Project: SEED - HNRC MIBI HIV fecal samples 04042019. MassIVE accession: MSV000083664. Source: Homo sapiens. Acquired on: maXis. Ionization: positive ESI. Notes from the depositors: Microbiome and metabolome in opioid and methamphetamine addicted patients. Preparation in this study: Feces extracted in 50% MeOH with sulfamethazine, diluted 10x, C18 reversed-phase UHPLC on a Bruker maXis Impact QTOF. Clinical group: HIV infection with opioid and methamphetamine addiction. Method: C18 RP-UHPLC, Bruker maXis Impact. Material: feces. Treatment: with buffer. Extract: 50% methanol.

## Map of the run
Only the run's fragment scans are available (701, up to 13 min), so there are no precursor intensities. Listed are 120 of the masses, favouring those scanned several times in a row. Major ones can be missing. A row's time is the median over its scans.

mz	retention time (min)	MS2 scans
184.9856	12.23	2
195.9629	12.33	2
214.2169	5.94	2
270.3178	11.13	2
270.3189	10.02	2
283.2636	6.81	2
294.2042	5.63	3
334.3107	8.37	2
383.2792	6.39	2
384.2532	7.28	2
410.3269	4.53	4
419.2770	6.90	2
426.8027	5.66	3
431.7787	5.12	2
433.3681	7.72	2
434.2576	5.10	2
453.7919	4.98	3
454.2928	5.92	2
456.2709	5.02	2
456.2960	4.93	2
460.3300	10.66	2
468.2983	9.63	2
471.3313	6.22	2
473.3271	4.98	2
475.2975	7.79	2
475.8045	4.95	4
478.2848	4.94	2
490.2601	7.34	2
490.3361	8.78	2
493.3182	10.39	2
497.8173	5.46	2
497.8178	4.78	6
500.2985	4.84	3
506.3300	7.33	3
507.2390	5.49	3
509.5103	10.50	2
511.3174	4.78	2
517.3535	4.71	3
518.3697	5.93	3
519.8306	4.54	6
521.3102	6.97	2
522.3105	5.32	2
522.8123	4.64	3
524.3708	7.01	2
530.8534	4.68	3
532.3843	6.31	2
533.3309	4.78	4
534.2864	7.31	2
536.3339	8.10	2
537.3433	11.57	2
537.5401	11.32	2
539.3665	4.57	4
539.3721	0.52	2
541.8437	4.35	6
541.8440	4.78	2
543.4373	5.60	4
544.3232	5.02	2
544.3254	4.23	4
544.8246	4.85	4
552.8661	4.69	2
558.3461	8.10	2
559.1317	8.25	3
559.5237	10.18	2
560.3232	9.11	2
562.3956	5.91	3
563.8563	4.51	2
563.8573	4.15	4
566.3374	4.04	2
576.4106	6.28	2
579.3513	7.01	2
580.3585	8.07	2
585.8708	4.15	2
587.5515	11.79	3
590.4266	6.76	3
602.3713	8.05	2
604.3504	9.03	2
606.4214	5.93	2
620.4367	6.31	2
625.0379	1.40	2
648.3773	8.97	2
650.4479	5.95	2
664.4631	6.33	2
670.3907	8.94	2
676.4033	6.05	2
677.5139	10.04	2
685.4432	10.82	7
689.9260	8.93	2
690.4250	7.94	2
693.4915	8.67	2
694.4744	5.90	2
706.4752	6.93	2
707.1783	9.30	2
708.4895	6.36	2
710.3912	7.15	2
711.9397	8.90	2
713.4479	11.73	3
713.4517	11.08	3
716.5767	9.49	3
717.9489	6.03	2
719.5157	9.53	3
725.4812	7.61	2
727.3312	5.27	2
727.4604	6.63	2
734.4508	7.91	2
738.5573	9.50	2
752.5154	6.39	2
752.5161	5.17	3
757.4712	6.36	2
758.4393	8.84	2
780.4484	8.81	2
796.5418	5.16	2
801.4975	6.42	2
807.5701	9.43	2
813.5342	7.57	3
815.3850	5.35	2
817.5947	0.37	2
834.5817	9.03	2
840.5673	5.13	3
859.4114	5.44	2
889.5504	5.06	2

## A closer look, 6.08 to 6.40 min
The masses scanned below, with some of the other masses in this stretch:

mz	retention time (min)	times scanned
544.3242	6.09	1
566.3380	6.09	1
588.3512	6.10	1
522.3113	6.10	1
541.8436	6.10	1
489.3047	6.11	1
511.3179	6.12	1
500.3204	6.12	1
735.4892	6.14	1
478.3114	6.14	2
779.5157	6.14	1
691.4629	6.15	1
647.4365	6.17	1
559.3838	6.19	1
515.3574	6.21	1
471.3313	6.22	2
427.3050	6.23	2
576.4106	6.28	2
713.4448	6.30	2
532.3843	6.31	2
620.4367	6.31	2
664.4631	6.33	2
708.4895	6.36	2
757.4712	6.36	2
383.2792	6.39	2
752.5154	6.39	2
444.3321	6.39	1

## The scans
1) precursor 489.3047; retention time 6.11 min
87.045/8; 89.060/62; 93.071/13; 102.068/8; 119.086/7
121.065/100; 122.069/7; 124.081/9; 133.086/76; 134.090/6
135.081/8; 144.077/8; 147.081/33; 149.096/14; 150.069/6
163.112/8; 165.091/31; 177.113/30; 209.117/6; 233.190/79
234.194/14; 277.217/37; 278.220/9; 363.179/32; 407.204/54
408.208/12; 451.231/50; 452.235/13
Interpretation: Tentative composition C25H45O9+. The call may need more than this one scan. Estimated probability 0.62.
Peak assignments:
87.045 = C4H7O2+
89.060 = C4H9O2+
93.071 = C7H9+
119.086 = C9H11+
121.065 = C8H9O+
135.081 = C9H11O+
147.081 = C10H11O+
149.096 = C10H13O+
163.112 = C11H15O+
165.091 = C10H13O2+
177.113 = C8H17O4+
209.117 = C12H17O3+
233.190 = C16H25O+
277.217 = C18H29O2+

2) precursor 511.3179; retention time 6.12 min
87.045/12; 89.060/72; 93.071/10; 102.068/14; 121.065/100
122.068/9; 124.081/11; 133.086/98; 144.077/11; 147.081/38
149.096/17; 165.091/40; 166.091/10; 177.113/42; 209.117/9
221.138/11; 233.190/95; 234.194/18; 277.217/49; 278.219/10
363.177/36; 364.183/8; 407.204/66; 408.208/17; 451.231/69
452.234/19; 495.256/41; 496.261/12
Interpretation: Fragments with one fitting formula: 93.071 C7H9+, 89.060 C4H9O2+, 87.045 C4H7O2+. Often a marker: 89.060 (polyethylene glycol unit); isomers are possible. Formula: undetermined. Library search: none.

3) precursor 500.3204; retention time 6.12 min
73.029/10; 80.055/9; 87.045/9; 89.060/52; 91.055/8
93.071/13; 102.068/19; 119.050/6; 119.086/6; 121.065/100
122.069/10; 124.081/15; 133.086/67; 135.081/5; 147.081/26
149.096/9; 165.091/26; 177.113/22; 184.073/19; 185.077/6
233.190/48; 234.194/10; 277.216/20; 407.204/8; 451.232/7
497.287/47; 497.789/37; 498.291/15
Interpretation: Fragments with one fitting formula: 119.086 C9H11+, 93.071 C7H9+, 91.055 C7H7+, 89.060 C4H9O2+, 87.045 C4H7O2+, 73.029 C3H5O2+. Often a marker: 89.060 (polyethylene glycol unit); isomers are possible. Candidate ion formulas, none certain: C26H46NO8+ 0.17. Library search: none.

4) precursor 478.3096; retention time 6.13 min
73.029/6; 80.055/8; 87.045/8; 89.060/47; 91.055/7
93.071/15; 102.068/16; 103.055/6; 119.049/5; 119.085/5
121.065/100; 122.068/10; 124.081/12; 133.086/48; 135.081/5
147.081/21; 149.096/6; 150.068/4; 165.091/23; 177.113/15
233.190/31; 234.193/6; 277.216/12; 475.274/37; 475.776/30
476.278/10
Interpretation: Fragments with one fitting formula: 103.055 C8H7+, 93.071 C7H9+, 91.055 C7H7+, 89.060 C4H9O2+, 87.045 C4H7O2+, 73.029 C3H5O2+. Often a marker: 89.060 (polyethylene glycol unit); isomers are possible. Formula: undetermined. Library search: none.

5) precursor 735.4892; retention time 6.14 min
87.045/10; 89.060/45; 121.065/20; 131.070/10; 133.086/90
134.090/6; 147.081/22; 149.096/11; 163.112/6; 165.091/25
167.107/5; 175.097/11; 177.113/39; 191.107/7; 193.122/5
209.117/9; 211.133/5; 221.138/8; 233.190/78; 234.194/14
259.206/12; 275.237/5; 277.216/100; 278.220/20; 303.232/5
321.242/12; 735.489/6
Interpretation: [M+H]+ of C38H70O13; a weak lead is CCCCCCCCc1ccc(OCCOCCOCCOCCOCCOCCOCCOCCOCCOCCOCCOCCO)cc1 or something close to it. Estimated probability 0.51.
Peak assignments:
87.045 = C4H7O2+
89.060 = C4H9O2+
121.065 = C8H9O+
131.070 = C6H11O3+
147.081 = C10H11O+
149.096 = C10H13O+
163.112 = C11H15O+
165.091 = C10H13O2+
167.107 = C10H15O2+
175.097 = C8H15O4+
177.113 = C8H17O4+
191.107 = C12H15O2+
193.122 = C12H17O2+
209.117 = C12H17O3+
211.133 = C12H19O3+
221.138 = C10H21O5+
233.190 = C16H25O+
259.206 = C18H27O+
275.237 = C19H31O+
277.216 = C18H29O2+
303.232 = C20H31O2+
321.242 = C20H33O3+
735.489 = C38H71O13+ (precursor)

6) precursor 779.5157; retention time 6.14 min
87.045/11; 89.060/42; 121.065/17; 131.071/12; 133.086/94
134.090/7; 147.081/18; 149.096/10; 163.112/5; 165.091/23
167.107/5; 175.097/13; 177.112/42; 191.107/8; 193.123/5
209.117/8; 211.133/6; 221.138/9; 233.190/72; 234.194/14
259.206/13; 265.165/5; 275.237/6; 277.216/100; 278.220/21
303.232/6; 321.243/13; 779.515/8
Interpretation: Tentative composition C40H75O14+. Estimated probability 0.74.
Peak assignments:
87.045 = C4H7O2+
89.060 = C4H9O2+
121.065 = C8H9O+
131.071 = C6H11O3+
147.081 = C10H11O+
149.096 = C10H13O+
163.112 = C11H15O+
165.091 = C10H13O2+
167.107 = C10H15O2+
175.097 = C8H15O4+
177.112 = C8H17O4+
191.107 = C12H15O2+
193.123 = C12H17O2+
209.117 = C12H17O3+
211.133 = C12H19O3+
221.138 = C10H21O5+
233.190 = C16H25O+
259.206 = C18H27O+
265.165 = C12H25O6+
275.237 = C19H31O+
277.216 = C18H29O2+
303.232 = C20H31O2+
321.243 = C20H33O3+
779.515 = C40H75O14+ (precursor)

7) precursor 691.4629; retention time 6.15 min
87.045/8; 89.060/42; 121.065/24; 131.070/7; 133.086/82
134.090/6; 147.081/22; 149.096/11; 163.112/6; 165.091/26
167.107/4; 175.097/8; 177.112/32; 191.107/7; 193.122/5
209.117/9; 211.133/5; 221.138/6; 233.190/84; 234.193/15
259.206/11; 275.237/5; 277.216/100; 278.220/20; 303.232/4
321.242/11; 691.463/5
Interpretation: Ion formula C36H67O12+; adduct and structure open. Estimated probability 0.92.
Peak assignments:
87.045 = C4H7O2+
89.060 = C4H9O2+
121.065 = C8H9O+
131.070 = C6H11O3+
147.081 = C10H11O+
149.096 = C10H13O+
163.112 = C11H15O+
165.091 = C10H13O2+
167.107 = C10H15O2+
175.097 = C8H15O4+
177.112 = C8H17O4+
191.107 = C12H15O2+
193.122 = C12H17O2+
209.117 = C12H17O3+
211.133 = C12H19O3+
221.138 = C10H21O5+
233.190 = C16H25O+
259.206 = C18H27O+
275.237 = C19H31O+
277.216 = C18H29O2+
303.232 = C20H31O2+
321.242 = C20H33O3+
691.463 = C36H67O12+ (precursor)

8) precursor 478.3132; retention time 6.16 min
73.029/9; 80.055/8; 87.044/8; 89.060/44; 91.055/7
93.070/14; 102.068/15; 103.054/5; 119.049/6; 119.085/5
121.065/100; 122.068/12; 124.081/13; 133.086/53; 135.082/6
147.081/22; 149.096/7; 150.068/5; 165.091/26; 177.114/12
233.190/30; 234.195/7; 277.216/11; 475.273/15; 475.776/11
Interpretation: Fragments with one fitting formula: 135.082 C9H11O+, 93.070 C7H9+, 91.055 C7H7+, 89.060 C4H9O2+, 87.044 C4H7O2+, 73.029 C3H5O2+. Often a marker: 89.060 (polyethylene glycol unit); isomers are possible. Formula: undetermined. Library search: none.

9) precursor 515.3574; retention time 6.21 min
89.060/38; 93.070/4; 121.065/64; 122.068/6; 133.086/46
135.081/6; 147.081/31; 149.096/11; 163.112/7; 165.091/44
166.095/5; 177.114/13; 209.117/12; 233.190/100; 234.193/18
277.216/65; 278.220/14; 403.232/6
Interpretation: [M+H]+ of C28H50O8; best candidate, uncertain: CC(C)(C)CC(C)(C)c1ccc(OCCOCCOCCOCCOCCOCCOCCO)cc1. Estimated probability 0.65. Class: Benzene and substituted derivatives.
Possible structures for C28H50O8 [M+H]+ (probability):
CC(C)(C)CC(C)(C)c1ccc(OCCOCCOCCOCCOCCOCCOCCO)cc1 (65%)
CCCCCCCCc1ccc(OCCOCCOCCOCCOCCOCCOCCO)cc1 (3%)
other (32%)
Peak assignments:
93.070 = C7H9+
121.065 = C8H9O+
135.081 = C9H11O+
147.081 = C10H11O+
149.096 = C10H13O+
163.112 = C11H15O+
165.091 = C10H13O2+
209.117 = C12H17O3+
233.190 = C16H25O+
277.216 = C18H29O2+
403.232 = C20H35O8+

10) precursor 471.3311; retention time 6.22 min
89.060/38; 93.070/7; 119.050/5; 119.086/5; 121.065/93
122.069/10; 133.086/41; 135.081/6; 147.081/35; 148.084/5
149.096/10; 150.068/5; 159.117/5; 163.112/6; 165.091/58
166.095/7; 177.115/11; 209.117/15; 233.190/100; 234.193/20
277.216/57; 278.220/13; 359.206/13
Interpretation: [M+H]+ of C26H46O7; best candidate, uncertain: CC(C)(C)CC(C)(C)c1ccc(OCCOCCOCCOCCOCCOCCO)cc1. Estimated probability 0.64. Class: Benzene and substituted derivatives.
Possible structures for C26H46O7 [M+H]+ (probability):
CC(C)(C)CC(C)(C)c1ccc(OCCOCCOCCOCCOCCOCCO)cc1 (64%)
other (36%)
Peak assignments:
93.070 = C7H9+
119.050 = C8H7O+
119.086 = C9H11+
121.065 = C8H9O+
135.081 = C9H11O+
147.081 = C10H11O+
149.096 = C10H13O+
159.117 = C12H15+
163.112 = C11H15O+
165.091 = C10H13O2+
209.117 = C12H17O3+
233.190 = C16H25O+
277.216 = C18H29O2+
359.206 = C18H31O7+

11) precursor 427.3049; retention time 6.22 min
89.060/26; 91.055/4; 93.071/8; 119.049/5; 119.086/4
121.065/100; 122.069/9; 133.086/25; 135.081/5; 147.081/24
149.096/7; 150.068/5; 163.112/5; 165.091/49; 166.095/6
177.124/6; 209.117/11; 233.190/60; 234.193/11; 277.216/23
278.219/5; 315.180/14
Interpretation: [M+H]+ of C24H42O6, probably CC(C)(C)CC(C)(C)c1ccc(OCCOCCOCCOCCOCCO)cc1. Estimated probability 0.72. Class: Benzene and substituted derivatives.
Possible structures for C24H42O6 [M+H]+ (probability):
CC(C)(C)CC(C)(C)c1ccc(OCCOCCOCCOCCOCCO)cc1 (72%)
CCCCCC(C)(C)c1ccc(OCCOCCOCCOCCOCCO)cc1 (3%)
other (25%)
Peak assignments:
91.055 = C7H7+
93.071 = C7H9+
119.049 = C8H7O+
119.086 = C9H11+
121.065 = C8H9O+
135.081 = C9H11O+
147.081 = C10H11O+
149.096 = C10H13O+
163.112 = C11H15O+
165.091 = C10H13O2+
209.117 = C12H17O3+
233.190 = C16H25O+ (piece *CCOc1ccc(C(C)(C)CC(C)(C)C)cc1)
277.216 = C18H29O2+ (piece *CCOCCOc1ccc(C(C)(C)CC(C)(C)C)cc1)
315.180 = C16H27O6+ (piece *c1ccc(OCCOCCOCCOCCOCCO)cc1)

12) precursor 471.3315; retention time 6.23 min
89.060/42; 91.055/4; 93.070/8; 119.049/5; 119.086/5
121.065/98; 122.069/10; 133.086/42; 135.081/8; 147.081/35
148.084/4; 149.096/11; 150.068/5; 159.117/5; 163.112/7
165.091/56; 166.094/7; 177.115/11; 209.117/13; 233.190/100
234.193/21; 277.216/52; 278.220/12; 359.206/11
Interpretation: [M+H]+ of C26H46O7; best candidate, uncertain: CC(C)(C)CC(C)(C)c1ccc(OCCOCCOCCOCCOCCOCCO)cc1. Estimated probability 0.64. Class: Benzene and substituted derivatives.
Possible structures for C26H46O7 [M+H]+ (probability):
CC(C)(C)CC(C)(C)c1ccc(OCCOCCOCCOCCOCCOCCO)cc1 (64%)
other (36%)
Peak assignments:
91.055 = C7H7+
93.070 = C7H9+
119.049 = C8H7O+
119.086 = C9H11+
121.065 = C8H9O+
135.081 = C9H11O+
147.081 = C10H11O+
149.096 = C10H13O+
159.117 = C12H15+
163.112 = C11H15O+
165.091 = C10H13O2+
209.117 = C12H17O3+
233.190 = C16H25O+
277.216 = C18H29O2+
359.206 = C18H31O7+

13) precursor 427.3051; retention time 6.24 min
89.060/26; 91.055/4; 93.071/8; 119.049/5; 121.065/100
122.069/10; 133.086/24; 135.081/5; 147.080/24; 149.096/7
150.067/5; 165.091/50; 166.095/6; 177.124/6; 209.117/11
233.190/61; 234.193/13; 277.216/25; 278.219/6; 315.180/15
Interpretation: [M+H]+ of C24H42O6, probably CC(C)(C)CC(C)(C)c1ccc(OCCOCCOCCOCCOCCO)cc1. Estimated probability 0.72. Class: Benzene and substituted derivatives.
Possible structures for C24H42O6 [M+H]+ (probability):
CC(C)(C)CC(C)(C)c1ccc(OCCOCCOCCOCCOCCO)cc1 (72%)
CCCCCC(C)(C)c1ccc(OCCOCCOCCOCCOCCO)cc1 (3%)
other (25%)
Peak assignments:
91.055 = C7H7+
93.071 = C7H9+
119.049 = C8H7O+
121.065 = C8H9O+
135.081 = C9H11O+
147.080 = C10H11O+
149.096 = C10H13O+
165.091 = C10H13O2+
209.117 = C12H17O3+
233.190 = C16H25O+ (piece *CCOc1ccc(C(C)(C)CC(C)(C)C)cc1)
277.216 = C18H29O2+ (piece *CCOCCOc1ccc(C(C)(C)CC(C)(C)C)cc1)
315.180 = C16H27O6+ (piece *c1ccc(OCCOCCOCCOCCOCCO)cc1)

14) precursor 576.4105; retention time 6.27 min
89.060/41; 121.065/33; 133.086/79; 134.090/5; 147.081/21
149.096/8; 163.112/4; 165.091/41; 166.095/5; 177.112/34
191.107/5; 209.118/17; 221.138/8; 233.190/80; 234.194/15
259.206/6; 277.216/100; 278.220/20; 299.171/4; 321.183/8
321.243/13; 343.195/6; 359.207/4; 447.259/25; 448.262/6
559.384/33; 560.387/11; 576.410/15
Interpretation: [M+NH4]+ of C30H54O9; best candidate, uncertain: Anapoe-X-114, CC(C)(C)CC(C)(C)c1ccc(OCCOCCOCCOCCOCCOCCOCCOCCO)cc1. Estimated probability 0.59. Class: Benzene and substituted derivatives.
Possible structures for C30H54O9 [M+NH4]+ (probability):
Anapoe-X-114, CC(C)(C)CC(C)(C)c1ccc(OCCOCCOCCOCCOCCOCCOCCOCCO)cc1 (59%)
other (41%)
Peak assignments:
89.060 = C4H9O2+
121.065 = C8H9O+
147.081 = C10H11O+
149.096 = C10H13O+
163.112 = C11H15O+
165.091 = C10H13O2+
177.112 = C8H17O4+
191.107 = C12H15O2+
209.118 = C12H17O3+
221.138 = C10H21O5+
233.190 = C16H25O+
259.206 = C18H27O+
277.216 = C18H29O2+
299.171 = C12H27O8+
343.195 = C14H31O9+
359.207 = C18H31O7+
447.259 = C22H39O9+
559.384 = C30H55O9+
576.410 = C30H58NO9+ (precursor)

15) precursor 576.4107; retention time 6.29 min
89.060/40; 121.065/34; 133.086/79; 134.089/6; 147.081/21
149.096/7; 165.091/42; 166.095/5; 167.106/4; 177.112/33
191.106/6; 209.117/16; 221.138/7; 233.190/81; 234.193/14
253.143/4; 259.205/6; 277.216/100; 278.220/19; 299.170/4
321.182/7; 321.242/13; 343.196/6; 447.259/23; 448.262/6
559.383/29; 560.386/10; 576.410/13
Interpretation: [M+NH4]+ of C30H54O9; best candidate, uncertain: Anapoe-X-114, CC(C)(C)CC(C)(C)c1ccc(OCCOCCOCCOCCOCCOCCOCCOCCO)cc1. Estimated probability 0.59. Class: Benzene and substituted derivatives.
Possible structures for C30H54O9 [M+NH4]+ (probability):
Anapoe-X-114, CC(C)(C)CC(C)(C)c1ccc(OCCOCCOCCOCCOCCOCCOCCOCCO)cc1 (59%)
other (41%)
Peak assignments:
89.060 = C4H9O2+
121.065 = C8H9O+
147.081 = C10H11O+
149.096 = C10H13O+
165.091 = C10H13O2+
167.106 = C10H15O2+
177.112 = C8H17O4+
191.106 = C12H15O2+
209.117 = C12H17O3+
221.138 = C10H21O5+
233.190 = C16H25O+
253.143 = C14H21O4+
259.205 = C18H27O+
277.216 = C18H29O2+
299.170 = C12H27O8+
343.196 = C14H31O9+
447.259 = C22H39O9+
559.383 = C30H55O9+
576.410 = C30H58NO9+ (precursor)

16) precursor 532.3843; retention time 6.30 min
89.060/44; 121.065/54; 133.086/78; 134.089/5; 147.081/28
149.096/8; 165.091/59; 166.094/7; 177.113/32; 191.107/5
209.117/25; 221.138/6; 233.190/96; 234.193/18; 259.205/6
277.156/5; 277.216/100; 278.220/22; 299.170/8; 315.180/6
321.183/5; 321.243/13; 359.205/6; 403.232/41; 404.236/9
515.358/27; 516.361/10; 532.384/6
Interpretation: [M+NH4]+ of C28H50O8, probably CC(C)(C)CC(C)(C)c1ccc(OCCOCCOCCOCCOCCOCCOCCO)cc1. Estimated probability 0.76. Class: Benzene and substituted derivatives.
Possible structures for C28H50O8 [M+NH4]+ (probability):
CC(C)(C)CC(C)(C)c1ccc(OCCOCCOCCOCCOCCOCCOCCO)cc1 (76%)
other (24%)
Peak assignments:
121.065 = C8H9O+
147.081 = C10H11O+
149.096 = C10H13O+
165.091 = C10H13O2+
191.107 = C12H15O2+
209.117 = C12H17O3+
233.190 = C16H25O+ (piece *CCOc1ccc(C(C)(C)CC(C)(C)C)cc1)
259.205 = C18H27O+
277.216 = C18H29O2+ (piece *CCOCCOc1ccc(C(C)(C)CC(C)(C)C)cc1)
299.170 = C12H27O8+
315.180 = C16H27O6+
359.205 = C18H31O7+
403.232 = C20H35O8+ (piece *c1ccc(OCCOCCOCCOCCOCCOCCOCCO)cc1)
515.358 = C28H51O8+
532.384 = C28H54NO8+ (precursor)

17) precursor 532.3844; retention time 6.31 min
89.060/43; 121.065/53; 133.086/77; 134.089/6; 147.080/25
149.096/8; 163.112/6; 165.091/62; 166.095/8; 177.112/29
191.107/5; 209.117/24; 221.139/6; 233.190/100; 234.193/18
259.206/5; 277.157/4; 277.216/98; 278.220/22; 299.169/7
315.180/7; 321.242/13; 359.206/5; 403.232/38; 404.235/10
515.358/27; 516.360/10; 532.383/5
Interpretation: [M+NH4]+ of C28H50O8, probably CC(C)(C)CC(C)(C)c1ccc(OCCOCCOCCOCCOCCOCCOCCO)cc1. Estimated probability 0.76. Class: Benzene and substituted derivatives.
Possible structures for C28H50O8 [M+NH4]+ (probability):
CC(C)(C)CC(C)(C)c1ccc(OCCOCCOCCOCCOCCOCCOCCO)cc1 (76%)
other (24%)
Peak assignments:
121.065 = C8H9O+
147.080 = C10H11O+
149.096 = C10H13O+
163.112 = C11H15O+
165.091 = C10H13O2+
191.107 = C12H15O2+
209.117 = C12H17O3+
233.190 = C16H25O+ (piece *CCOc1ccc(C(C)(C)CC(C)(C)C)cc1)
259.206 = C18H27O+
277.157 = C20H21O+
277.216 = C18H29O2+ (piece *CCOCCOc1ccc(C(C)(C)CC(C)(C)C)cc1)
299.169 = C12H27O8+
315.180 = C16H27O6+
359.206 = C18H31O7+
403.232 = C20H35O8+ (piece *c1ccc(OCCOCCOCCOCCOCCOCCOCCO)cc1)
515.358 = C28H51O8+
532.383 = C28H54NO8+ (precursor)

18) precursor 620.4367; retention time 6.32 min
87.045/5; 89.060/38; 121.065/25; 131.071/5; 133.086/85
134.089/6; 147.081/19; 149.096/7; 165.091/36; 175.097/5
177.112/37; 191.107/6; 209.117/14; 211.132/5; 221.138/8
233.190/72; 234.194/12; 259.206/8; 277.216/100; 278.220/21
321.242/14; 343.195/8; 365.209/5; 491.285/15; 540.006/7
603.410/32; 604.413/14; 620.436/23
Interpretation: Ion C32H62NO10+, likely [M+NH4]+ of C32H58O10; structure open. Estimated probability 0.97. Class: Benzene and substituted derivatives.
Possible structures for C32H58O10 [M+NH4]+ (probability):
Igepal CA, CC(C)(C)CC(C)(C)c1ccc(OCCOCCOCCOCCOCCOCCOCCOCCOCCO)cc1 (44%)
CCCCCCCCc1ccc(OCCOCCOCCOCCOCCOCCOCCOCCOCCO)cc1 (14%)
other (42%)
Peak assignments:
87.045 = C4H7O2+
89.060 = C4H9O2+
121.065 = C8H9O+
131.071 = C6H11O3+
147.081 = C10H11O+
149.096 = C10H13O+
165.091 = C10H13O2+
175.097 = C8H15O4+
177.112 = C8H17O4+
191.107 = C12H15O2+
209.117 = C12H17O3+
211.132 = C12H19O3+
221.138 = C10H21O5+
233.190 = C16H25O+
259.206 = C18H27O+
277.216 = C18H29O2+
321.242 = C20H33O3+
343.195 = C14H31O9+
491.285 = C24H43O10+
603.410 = C32H59O10+
620.436 = C32H62NO10+ (precursor)

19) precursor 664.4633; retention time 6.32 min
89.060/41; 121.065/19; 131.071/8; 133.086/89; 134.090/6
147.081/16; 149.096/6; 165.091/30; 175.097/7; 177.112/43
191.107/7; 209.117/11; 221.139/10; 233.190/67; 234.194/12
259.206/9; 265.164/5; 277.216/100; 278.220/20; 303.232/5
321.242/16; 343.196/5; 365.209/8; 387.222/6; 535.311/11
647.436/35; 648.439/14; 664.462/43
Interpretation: Ion C34H66NO11+, likely [M+NH4]+ of C34H62O11; structure open. Estimated probability 0.94.
Possible structures for C34H62O11 [M+NH4]+ (probability):
Oxtoxynol-10, CC(C)(C)CC(C)(C)c1ccc(OCCOCCOCCOCCOCCOCCOCCOCCOCCOCCO)cc1 (47%)
CCCCCCCCc1ccc(OCCOCCOCCOCCOCCOCCOCCOCCOCCOCCO)cc1 (9%)
CCCCCC(C)(C)c1ccc(OCCOCCOCCOCCOCCOCCOCCOCCOCCOCCO)cc1 (3%)
other (41%)
Peak assignments:
89.060 = C4H9O2+
121.065 = C8H9O+
131.071 = C6H11O3+
147.081 = C10H11O+
149.096 = C10H13O+
165.091 = C10H13O2+
175.097 = C8H15O4+
177.112 = C8H17O4+
191.107 = C12H15O2+
209.117 = C12H17O3+
221.139 = C10H21O5+
233.190 = C16H25O+
259.206 = C18H27O+
265.164 = C12H25O6+
277.216 = C18H29O2+
303.232 = C20H31O2+
321.242 = C20H33O3+
343.196 = C14H31O9+
365.209 = C24H29O3+
387.222 = C16H35O10+
535.311 = C26H47O11+
647.436 = C34H63O11+
664.462 = C34H66NO11+ (precursor)

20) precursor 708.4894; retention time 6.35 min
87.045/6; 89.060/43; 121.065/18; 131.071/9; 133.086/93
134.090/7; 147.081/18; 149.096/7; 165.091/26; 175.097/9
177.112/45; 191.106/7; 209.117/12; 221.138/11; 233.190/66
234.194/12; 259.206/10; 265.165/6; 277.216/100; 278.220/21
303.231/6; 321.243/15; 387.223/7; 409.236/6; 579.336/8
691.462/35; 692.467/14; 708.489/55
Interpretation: Ion C36H70NO12+, likely [M+NH4]+ of C36H66O12; structure open. Estimated probability 0.87.
Possible structures for C36H66O12 [M+NH4]+ (probability):
Octoxynol-11, CC(C)(C)CC(C)(C)c1ccc(OCCOCCOCCOCCOCCOCCOCCOCCOCCOCCOCCO)cc1 (41%)
CCCCCCCCc1ccc(OCCOCCOCCOCCOCCOCCOCCOCCOCCOCCOCCO)cc1 (20%)
other (39%)
Peak assignments:
87.045 = C4H7O2+
89.060 = C4H9O2+
121.065 = C8H9O+
131.071 = C6H11O3+
147.081 = C10H11O+
149.096 = C10H13O+
165.091 = C10H13O2+
175.097 = C8H15O4+
177.112 = C8H17O4+
191.106 = C12H15O2+
209.117 = C12H17O3+
221.138 = C10H21O5+
233.190 = C16H25O+
259.206 = C18H27O+
265.165 = C12H25O6+
277.216 = C18H29O2+
303.231 = C20H31O2+
321.243 = C20H33O3+
387.223 = C16H35O10+
579.336 = C28H51O12+
691.462 = C36H67O12+
708.489 = C36H70NO12+ (precursor)

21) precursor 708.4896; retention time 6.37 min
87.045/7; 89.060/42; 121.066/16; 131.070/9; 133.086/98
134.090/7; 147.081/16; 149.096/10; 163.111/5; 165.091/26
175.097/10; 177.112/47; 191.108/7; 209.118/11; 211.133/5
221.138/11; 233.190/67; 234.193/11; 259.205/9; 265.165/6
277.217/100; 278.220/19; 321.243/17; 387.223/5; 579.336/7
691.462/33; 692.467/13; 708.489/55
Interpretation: Ion C36H70NO12+, likely [M+NH4]+ of C36H66O12; structure open. Estimated probability 0.88.
Possible structures for C36H66O12 [M+NH4]+ (probability):
Octoxynol-11, CC(C)(C)CC(C)(C)c1ccc(OCCOCCOCCOCCOCCOCCOCCOCCOCCOCCOCCO)cc1 (41%)
CCCCCCCCc1ccc(OCCOCCOCCOCCOCCOCCOCCOCCOCCOCCOCCO)cc1 (20%)
other (39%)
Peak assignments:
87.045 = C4H7O2+
89.060 = C4H9O2+
121.066 = C8H9O+
131.070 = C6H11O3+
147.081 = C10H11O+
149.096 = C10H13O+
163.111 = C11H15O+
165.091 = C10H13O2+
175.097 = C8H15O4+
177.112 = C8H17O4+
191.108 = C12H15O2+
209.118 = C12H17O3+
211.133 = C12H19O3+
221.138 = C10H21O5+
233.190 = C16H25O+
259.205 = C18H27O+
265.165 = C12H25O6+
277.217 = C18H29O2+
321.243 = C20H33O3+
387.223 = C16H35O10+
579.336 = C28H51O12+
691.462 = C36H67O12+
708.489 = C36H70NO12+ (precursor)

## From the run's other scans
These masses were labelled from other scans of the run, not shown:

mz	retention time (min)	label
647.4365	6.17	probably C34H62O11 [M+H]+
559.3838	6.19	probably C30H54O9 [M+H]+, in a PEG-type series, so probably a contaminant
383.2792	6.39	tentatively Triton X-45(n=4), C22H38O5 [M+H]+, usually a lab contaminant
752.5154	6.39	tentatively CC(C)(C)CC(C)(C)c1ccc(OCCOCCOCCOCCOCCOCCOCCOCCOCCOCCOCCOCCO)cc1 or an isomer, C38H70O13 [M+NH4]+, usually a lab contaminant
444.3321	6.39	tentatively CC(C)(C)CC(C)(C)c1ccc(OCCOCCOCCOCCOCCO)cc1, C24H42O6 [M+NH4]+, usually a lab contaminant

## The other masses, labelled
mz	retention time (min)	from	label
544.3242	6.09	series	probably an ethoxylated polymer, one of a series with steps of C2H4O
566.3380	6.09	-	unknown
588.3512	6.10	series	probably an ethoxylated polymer, one of a series with steps of C2H4O
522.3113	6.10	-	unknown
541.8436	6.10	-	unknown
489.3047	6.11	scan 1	tentatively C25H45O9+
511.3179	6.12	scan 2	unknown
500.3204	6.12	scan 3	unknown
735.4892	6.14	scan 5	tentatively CCCCCCCCc1ccc(OCCOCCOCCOCCOCCOCCOCCOCCOCCOCCOCCOCCO)cc1 or an isomer, C38H70O13 [M+H]+, usually a lab contaminant
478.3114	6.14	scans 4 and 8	unknown
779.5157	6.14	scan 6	tentatively C40H75O14+
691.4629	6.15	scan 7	C36H67O12+
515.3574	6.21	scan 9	tentatively CC(C)(C)CC(C)(C)c1ccc(OCCOCCOCCOCCOCCOCCOCCO)cc1, C28H50O8 [M+H]+, usually a lab contaminant
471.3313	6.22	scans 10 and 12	tentatively CC(C)(C)CC(C)(C)c1ccc(OCCOCCOCCOCCOCCOCCO)cc1, C26H46O7 [M+H]+, usually a lab contaminant
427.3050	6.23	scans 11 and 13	likely CC(C)(C)CC(C)(C)c1ccc(OCCOCCOCCOCCOCCO)cc1, C24H42O6 [M+H]+, usually a lab contaminant
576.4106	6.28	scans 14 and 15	tentatively Anapoe-X-114, C30H54O9 [M+NH4]+, usually a lab contaminant
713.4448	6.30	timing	probably [M+Na]+ of the molecule that gives 708.4895 (C36H66O12), in a PEG-type series, so probably a contaminant
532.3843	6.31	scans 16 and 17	likely CC(C)(C)CC(C)(C)c1ccc(OCCOCCOCCOCCOCCOCCOCCO)cc1, C28H50O8 [M+NH4]+, usually a lab contaminant
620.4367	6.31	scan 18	probably C32H58O10 [M+NH4]+, in a PEG-type series, so probably a contaminant
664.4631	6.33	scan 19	probably C34H62O11 [M+NH4]+, in a PEG-type series, so probably a contaminant
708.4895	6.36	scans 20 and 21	probably C36H66O12 [M+NH4]+, in a PEG-type series, so probably a contaminant
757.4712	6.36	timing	probably [M+Na]+ of the molecule that gives 752.5154 (C38H70O13), usually a lab contaminant

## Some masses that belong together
- At 6.36 min, 2 masses probably come from one molecule, C36H66O12, in a PEG-type series, so probably a contaminant: 708.4895 [M+NH4]+ and 713.4448 [M+Na]+.
- At 6.39 min, 2 masses probably come from one molecule, tentatively CC(C)(C)CC(C)(C)c1ccc(OCCOCCOCCOCCOCCOCCOCCOCCOCCOCCOCCOCCO)cc1 or an isomer (C38H70O13), usually a lab contaminant: 752.5154 [M+NH4]+ and 757.4712 [M+Na]+.